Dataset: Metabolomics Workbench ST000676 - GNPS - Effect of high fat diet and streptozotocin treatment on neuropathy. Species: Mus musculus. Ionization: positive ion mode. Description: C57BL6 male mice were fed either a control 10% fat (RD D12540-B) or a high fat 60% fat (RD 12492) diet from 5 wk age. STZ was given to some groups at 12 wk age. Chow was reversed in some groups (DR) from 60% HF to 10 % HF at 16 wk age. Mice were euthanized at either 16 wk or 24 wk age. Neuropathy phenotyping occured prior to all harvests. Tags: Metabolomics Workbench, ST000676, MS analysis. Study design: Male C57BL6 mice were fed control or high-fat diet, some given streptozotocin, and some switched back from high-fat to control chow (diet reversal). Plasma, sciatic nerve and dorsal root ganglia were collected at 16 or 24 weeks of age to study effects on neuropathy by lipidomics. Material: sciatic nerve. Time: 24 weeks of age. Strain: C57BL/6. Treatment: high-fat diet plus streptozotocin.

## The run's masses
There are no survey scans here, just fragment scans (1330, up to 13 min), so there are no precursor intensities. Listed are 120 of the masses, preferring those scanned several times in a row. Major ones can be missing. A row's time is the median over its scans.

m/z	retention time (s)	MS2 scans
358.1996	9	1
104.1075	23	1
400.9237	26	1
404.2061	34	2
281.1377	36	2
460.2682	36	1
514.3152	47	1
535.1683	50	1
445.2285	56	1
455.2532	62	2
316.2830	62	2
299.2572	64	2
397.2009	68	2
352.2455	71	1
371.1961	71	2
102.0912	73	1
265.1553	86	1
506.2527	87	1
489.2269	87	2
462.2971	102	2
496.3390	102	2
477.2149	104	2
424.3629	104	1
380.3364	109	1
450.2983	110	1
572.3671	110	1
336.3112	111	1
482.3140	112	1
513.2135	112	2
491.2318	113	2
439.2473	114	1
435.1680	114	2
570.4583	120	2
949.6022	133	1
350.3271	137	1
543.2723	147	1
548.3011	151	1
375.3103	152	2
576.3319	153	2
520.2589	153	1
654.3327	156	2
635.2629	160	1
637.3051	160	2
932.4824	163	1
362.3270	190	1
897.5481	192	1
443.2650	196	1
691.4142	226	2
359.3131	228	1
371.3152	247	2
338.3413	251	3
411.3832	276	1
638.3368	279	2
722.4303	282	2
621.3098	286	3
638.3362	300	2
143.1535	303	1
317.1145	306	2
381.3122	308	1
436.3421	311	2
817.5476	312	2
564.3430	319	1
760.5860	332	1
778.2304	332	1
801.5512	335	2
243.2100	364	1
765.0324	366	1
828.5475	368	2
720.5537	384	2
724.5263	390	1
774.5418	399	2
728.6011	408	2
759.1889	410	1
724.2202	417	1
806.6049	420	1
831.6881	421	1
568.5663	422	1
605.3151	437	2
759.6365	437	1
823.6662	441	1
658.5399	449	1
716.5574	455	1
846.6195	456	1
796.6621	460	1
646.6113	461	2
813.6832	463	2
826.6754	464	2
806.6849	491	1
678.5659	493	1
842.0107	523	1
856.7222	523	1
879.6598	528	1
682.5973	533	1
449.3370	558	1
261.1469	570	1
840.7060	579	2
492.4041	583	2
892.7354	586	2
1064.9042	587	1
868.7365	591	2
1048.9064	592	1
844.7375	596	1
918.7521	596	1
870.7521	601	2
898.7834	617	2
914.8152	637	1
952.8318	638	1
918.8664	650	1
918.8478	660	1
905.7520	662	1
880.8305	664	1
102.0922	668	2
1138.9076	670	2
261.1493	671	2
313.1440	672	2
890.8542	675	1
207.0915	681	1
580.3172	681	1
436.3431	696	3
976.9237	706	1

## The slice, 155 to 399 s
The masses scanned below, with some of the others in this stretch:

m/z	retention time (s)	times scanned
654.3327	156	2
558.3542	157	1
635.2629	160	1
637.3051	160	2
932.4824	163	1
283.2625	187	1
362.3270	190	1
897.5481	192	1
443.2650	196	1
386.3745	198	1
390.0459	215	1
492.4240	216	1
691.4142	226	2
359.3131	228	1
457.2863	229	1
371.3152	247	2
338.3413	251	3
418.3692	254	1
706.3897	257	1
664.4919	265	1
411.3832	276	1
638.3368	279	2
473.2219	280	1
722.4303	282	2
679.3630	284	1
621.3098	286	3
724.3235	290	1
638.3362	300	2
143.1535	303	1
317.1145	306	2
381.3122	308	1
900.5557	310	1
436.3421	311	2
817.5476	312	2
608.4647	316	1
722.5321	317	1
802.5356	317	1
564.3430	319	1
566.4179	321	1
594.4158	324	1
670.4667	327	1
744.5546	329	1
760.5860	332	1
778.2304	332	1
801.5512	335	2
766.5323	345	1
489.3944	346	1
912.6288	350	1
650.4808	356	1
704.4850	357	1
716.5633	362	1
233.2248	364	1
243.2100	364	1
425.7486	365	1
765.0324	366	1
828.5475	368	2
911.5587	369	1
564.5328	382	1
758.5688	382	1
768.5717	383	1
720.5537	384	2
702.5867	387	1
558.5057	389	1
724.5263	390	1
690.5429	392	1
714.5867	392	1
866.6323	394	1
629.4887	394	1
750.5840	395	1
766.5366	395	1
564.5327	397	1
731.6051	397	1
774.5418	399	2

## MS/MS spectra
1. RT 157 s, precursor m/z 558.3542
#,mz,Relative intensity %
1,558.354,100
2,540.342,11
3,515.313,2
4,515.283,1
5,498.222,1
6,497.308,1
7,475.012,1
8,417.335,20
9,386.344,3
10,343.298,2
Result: Losses from the precursor: H2O to 540.342, C2H8NO4P to 417.335. C29H53NO7P+; most likely C29H52NO7P as [M+H]+. No structure assigned. Confidence 0.98. Likely class: Glycerophospholipids.

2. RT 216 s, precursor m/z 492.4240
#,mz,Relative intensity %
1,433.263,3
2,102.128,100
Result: Fragments with one fitting formula: 102.128 C6H16N+. Tentative formulas, best first: C27H58NO6+, score 0.68. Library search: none.

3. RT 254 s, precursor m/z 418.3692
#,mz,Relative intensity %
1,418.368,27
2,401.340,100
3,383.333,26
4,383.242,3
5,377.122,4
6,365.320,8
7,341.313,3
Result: Losses from the precursor: H2O + NH3 to 383.333. Tentative formulas, best first: C27H48NO2+, score 0.43. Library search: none.

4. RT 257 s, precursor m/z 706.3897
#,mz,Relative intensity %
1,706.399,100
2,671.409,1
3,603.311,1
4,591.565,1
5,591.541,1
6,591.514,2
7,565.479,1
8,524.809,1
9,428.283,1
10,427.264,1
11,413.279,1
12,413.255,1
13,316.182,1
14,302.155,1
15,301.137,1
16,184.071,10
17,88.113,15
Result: Fragments with one fitting formula: 88.113 C5H14N+. Tentative formulas, best first: C39H57NNaO9+, score 0.08. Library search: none.

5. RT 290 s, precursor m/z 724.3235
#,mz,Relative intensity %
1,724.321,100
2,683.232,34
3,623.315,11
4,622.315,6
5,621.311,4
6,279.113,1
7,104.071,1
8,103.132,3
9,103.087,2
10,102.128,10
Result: Fragments with one fitting formula: 103.087 C4H11N2O+, 102.128 C6H16N+. Formula: undetermined. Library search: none.

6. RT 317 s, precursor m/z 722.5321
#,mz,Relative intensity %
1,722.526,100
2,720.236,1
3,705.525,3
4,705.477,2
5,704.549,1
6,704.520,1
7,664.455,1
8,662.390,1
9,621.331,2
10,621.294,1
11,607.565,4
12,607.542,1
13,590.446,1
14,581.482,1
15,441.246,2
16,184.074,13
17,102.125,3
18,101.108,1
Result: Fragments with one fitting formula: 101.108 C5H13N2+. Tentative formulas, best first: C40H72N3O8+, score 0.08. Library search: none.

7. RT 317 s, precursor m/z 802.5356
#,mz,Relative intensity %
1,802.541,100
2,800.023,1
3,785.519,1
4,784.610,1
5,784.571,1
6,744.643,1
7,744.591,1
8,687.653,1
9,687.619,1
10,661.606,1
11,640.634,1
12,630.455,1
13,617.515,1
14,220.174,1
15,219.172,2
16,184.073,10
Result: Lipid: PC 38:8 (C46H76NO8P, [M+H]+). Sum composition; the individual chains are not resolved.

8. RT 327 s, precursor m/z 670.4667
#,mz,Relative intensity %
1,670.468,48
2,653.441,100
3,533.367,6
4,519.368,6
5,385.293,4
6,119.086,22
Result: Best ion formula, uncertain: C40H64NO7+. Confidence 0.87.

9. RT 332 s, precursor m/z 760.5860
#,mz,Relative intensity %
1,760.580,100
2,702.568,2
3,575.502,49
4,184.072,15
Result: Composition C42H83NO8P+; not identified further. Confidence 0.93. Likely class: Glycerophospholipids.

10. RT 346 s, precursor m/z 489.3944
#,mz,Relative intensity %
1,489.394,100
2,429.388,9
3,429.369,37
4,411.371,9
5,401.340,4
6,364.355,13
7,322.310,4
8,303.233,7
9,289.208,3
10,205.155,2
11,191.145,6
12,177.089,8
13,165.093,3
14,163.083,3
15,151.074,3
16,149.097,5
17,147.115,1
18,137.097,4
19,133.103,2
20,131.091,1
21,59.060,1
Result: Best ion formula, uncertain: C31H53O4+. A better scan would help confirm this.

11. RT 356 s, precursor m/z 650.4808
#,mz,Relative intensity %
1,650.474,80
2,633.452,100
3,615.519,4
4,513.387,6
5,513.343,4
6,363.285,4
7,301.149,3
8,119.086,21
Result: Losses from the precursor: NH3 to 633.452. Fragments with one fitting formula: 119.086 C9H11+. Formula: undetermined. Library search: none.

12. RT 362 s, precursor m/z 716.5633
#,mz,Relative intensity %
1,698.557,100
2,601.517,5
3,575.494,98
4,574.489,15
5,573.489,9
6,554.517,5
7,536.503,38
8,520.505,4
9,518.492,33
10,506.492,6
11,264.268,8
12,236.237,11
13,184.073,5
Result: [M+H]+ of HexCer 34:1;O3, C40H77NO9. Confidence 0.91.

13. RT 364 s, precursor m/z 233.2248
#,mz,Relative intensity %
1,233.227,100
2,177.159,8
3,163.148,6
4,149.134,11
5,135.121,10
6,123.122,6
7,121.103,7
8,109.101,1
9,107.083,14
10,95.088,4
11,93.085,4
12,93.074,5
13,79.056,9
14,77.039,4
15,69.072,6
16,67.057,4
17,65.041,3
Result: Best ion formula, uncertain: C17H29+. This spectrum alone may not be enough to confirm it.

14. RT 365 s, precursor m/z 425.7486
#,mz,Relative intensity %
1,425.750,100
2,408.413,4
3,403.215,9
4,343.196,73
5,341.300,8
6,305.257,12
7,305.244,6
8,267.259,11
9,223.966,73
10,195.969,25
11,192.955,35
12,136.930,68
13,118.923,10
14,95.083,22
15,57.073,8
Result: Likely inorganic or metal-containing ion. Confidence 0.80.

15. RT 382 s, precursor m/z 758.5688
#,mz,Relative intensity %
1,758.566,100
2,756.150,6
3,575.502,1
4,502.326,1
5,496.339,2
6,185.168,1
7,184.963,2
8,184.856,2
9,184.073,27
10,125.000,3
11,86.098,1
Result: Lipid: PC 34:2 (C42H80NO8P, [M+H]+).

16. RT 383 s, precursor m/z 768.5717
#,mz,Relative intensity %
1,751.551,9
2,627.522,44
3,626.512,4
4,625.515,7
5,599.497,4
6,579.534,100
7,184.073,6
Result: Fragments are those of a phosphatidylglycerol (or its isomer BMP). Mass fits PG 34:0, C40H79O10P, as [M+NH4]+.

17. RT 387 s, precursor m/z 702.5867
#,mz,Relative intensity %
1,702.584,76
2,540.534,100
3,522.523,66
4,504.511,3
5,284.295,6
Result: [M+H]+ of C40H79NO8. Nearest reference: HexCer 34:0;O2; the fit is partial. Sum composition; the individual chains are not resolved.

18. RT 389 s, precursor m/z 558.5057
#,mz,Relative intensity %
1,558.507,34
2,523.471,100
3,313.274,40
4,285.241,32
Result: diacylglycerol; DG 14:0_16:0; C33H64O5; [M+NH4]+.

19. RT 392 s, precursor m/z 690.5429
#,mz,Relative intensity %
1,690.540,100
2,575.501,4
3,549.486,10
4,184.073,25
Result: Level 3: PC O-30:1 | C38H76NO7P | [M+H]+. Sum composition; the individual chains are not resolved.

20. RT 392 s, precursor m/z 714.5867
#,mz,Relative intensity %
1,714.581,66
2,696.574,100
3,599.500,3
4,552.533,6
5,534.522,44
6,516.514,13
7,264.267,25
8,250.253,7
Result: [M+H]+ of C41H79NO8. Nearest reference: HexCer 18:1;O2/17:0; the fit is partial. Double-bond positions are not determined. Compound class: hexosylceramide.

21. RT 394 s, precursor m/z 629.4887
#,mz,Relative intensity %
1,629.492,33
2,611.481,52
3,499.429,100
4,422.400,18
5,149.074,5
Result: C35H69N2O5S+; most likely C35H68N2O5S as [M+H]+. No structure assigned. Confidence 0.98.
Structure candidates for C35H68N2O5S [M+H]+, most likely first: 0.11 CCCCCCCCCCCCCCCCCCCCCCCC(=O)SCCNC(=O)CCNC(=O)C(O)C(C)(C)CO (in silico); 0.89 something else

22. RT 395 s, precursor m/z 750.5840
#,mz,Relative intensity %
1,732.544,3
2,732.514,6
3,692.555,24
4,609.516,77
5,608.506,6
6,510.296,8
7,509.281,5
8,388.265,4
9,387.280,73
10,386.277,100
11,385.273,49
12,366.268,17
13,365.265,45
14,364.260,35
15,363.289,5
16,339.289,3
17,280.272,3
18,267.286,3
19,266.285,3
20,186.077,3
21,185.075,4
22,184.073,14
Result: [M+Na]+ of HexCer 36:1;O2, C42H81NO8. Another ion of the same compound would help confirm this. Confidence 0.90.

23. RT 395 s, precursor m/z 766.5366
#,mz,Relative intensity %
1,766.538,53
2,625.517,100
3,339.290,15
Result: Level 3: PE 38:5 | C43H76NO8P | [M+H]+.

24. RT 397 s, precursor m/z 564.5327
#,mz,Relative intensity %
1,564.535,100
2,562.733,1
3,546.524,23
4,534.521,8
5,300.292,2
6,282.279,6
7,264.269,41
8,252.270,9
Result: Cer 18:1;O2/18:1, C36H69NO3, [M+H]+; ceramide by its class-specific fragments. Double-bond positions are not determined.

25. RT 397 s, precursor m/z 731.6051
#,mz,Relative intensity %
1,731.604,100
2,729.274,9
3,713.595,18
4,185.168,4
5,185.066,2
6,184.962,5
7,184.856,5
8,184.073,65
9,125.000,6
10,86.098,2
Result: SM 36:1;O2, C41H83N2O6P, [M+H]+; sphingomyelin by its class-specific fragments.

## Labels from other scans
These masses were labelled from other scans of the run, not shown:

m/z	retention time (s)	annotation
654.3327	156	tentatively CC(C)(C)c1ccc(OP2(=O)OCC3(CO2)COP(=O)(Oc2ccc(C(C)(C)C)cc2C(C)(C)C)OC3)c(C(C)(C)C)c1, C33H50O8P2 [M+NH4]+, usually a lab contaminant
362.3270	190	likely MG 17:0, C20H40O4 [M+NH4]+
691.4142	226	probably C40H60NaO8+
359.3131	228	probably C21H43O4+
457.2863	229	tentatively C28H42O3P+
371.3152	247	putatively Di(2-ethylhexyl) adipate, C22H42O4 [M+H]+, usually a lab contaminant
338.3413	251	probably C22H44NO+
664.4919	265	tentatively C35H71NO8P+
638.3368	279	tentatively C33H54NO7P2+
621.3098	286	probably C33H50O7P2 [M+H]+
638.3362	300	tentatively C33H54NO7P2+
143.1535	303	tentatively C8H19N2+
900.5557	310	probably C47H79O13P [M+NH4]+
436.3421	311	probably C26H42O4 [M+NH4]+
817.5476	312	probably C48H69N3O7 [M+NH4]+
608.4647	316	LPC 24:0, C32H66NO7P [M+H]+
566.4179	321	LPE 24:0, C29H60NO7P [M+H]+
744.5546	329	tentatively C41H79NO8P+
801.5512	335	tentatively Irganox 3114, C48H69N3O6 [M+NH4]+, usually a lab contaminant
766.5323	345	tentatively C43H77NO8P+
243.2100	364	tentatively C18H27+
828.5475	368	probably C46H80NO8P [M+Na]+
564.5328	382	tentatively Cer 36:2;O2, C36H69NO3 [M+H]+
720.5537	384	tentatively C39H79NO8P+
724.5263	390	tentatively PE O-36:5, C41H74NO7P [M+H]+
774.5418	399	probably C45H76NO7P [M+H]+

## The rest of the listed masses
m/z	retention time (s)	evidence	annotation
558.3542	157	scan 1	probably C29H52NO7P [M+H]+
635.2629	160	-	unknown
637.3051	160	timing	probably [M+H]+ of the molecule that gives 654.3327 (C33H50O8P2), usually a lab contaminant
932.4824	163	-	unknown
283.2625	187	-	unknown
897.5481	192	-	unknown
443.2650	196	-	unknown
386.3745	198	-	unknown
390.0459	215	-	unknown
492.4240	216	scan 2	unknown
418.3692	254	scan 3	unknown
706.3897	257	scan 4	unknown
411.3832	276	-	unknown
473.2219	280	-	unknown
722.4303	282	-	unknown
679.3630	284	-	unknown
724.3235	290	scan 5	unknown
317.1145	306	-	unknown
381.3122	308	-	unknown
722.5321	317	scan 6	unknown
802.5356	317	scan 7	PC 38:8, C46H76NO8P [M+H]+
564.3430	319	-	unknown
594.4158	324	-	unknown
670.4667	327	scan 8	tentatively C40H64NO7+
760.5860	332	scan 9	C42H83NO8P+
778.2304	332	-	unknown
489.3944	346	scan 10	tentatively C31H53O4+
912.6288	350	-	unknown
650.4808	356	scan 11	unknown
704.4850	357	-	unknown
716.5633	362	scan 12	HexCer 34:1;O3, C40H77NO9 [M+H]+
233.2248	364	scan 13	tentatively C17H29+
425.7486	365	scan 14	probably an inorganic or metal-containing ion
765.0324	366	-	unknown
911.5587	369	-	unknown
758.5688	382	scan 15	PC 34:2, C42H80NO8P [M+H]+
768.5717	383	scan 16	PG 34:0 or its isomer BMP, C40H79O10P [M+NH4]+
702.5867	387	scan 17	tentatively HexCer 34:0;O2 or an isomer, C40H79NO8 [M+H]+
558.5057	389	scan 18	DG 14:0_16:0, C33H64O5 [M+NH4]+
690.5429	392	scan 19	PC O-30:1, C38H76NO7P [M+H]+
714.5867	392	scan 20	tentatively HexCer 18:1;O2/17:0 or an isomer, C41H79NO8 [M+H]+
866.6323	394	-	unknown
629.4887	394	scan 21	probably C35H68N2O5S [M+H]+
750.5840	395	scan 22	likely HexCer 36:1;O2, C42H81NO8 [M+Na]+
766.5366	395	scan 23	PE 38:5, C43H76NO8P [M+H]+
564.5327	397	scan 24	Cer 18:1;O2/18:1, C36H69NO3 [M+H]+
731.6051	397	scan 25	SM 36:1;O2, C41H83N2O6P [M+H]+

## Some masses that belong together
- At 156 s, 2 masses probably come from one molecule, tentatively CC(C)(C)c1ccc(OP2(=O)OCC3(CO2)COP(=O)(Oc2ccc(C(C)(C)C)cc2C(C)(C)C)OC3)c(C(C)(C)C)c1 (C33H50O8P2), usually a lab contaminant: 654.3327 [M+NH4]+ and 637.3051 [M+H]+.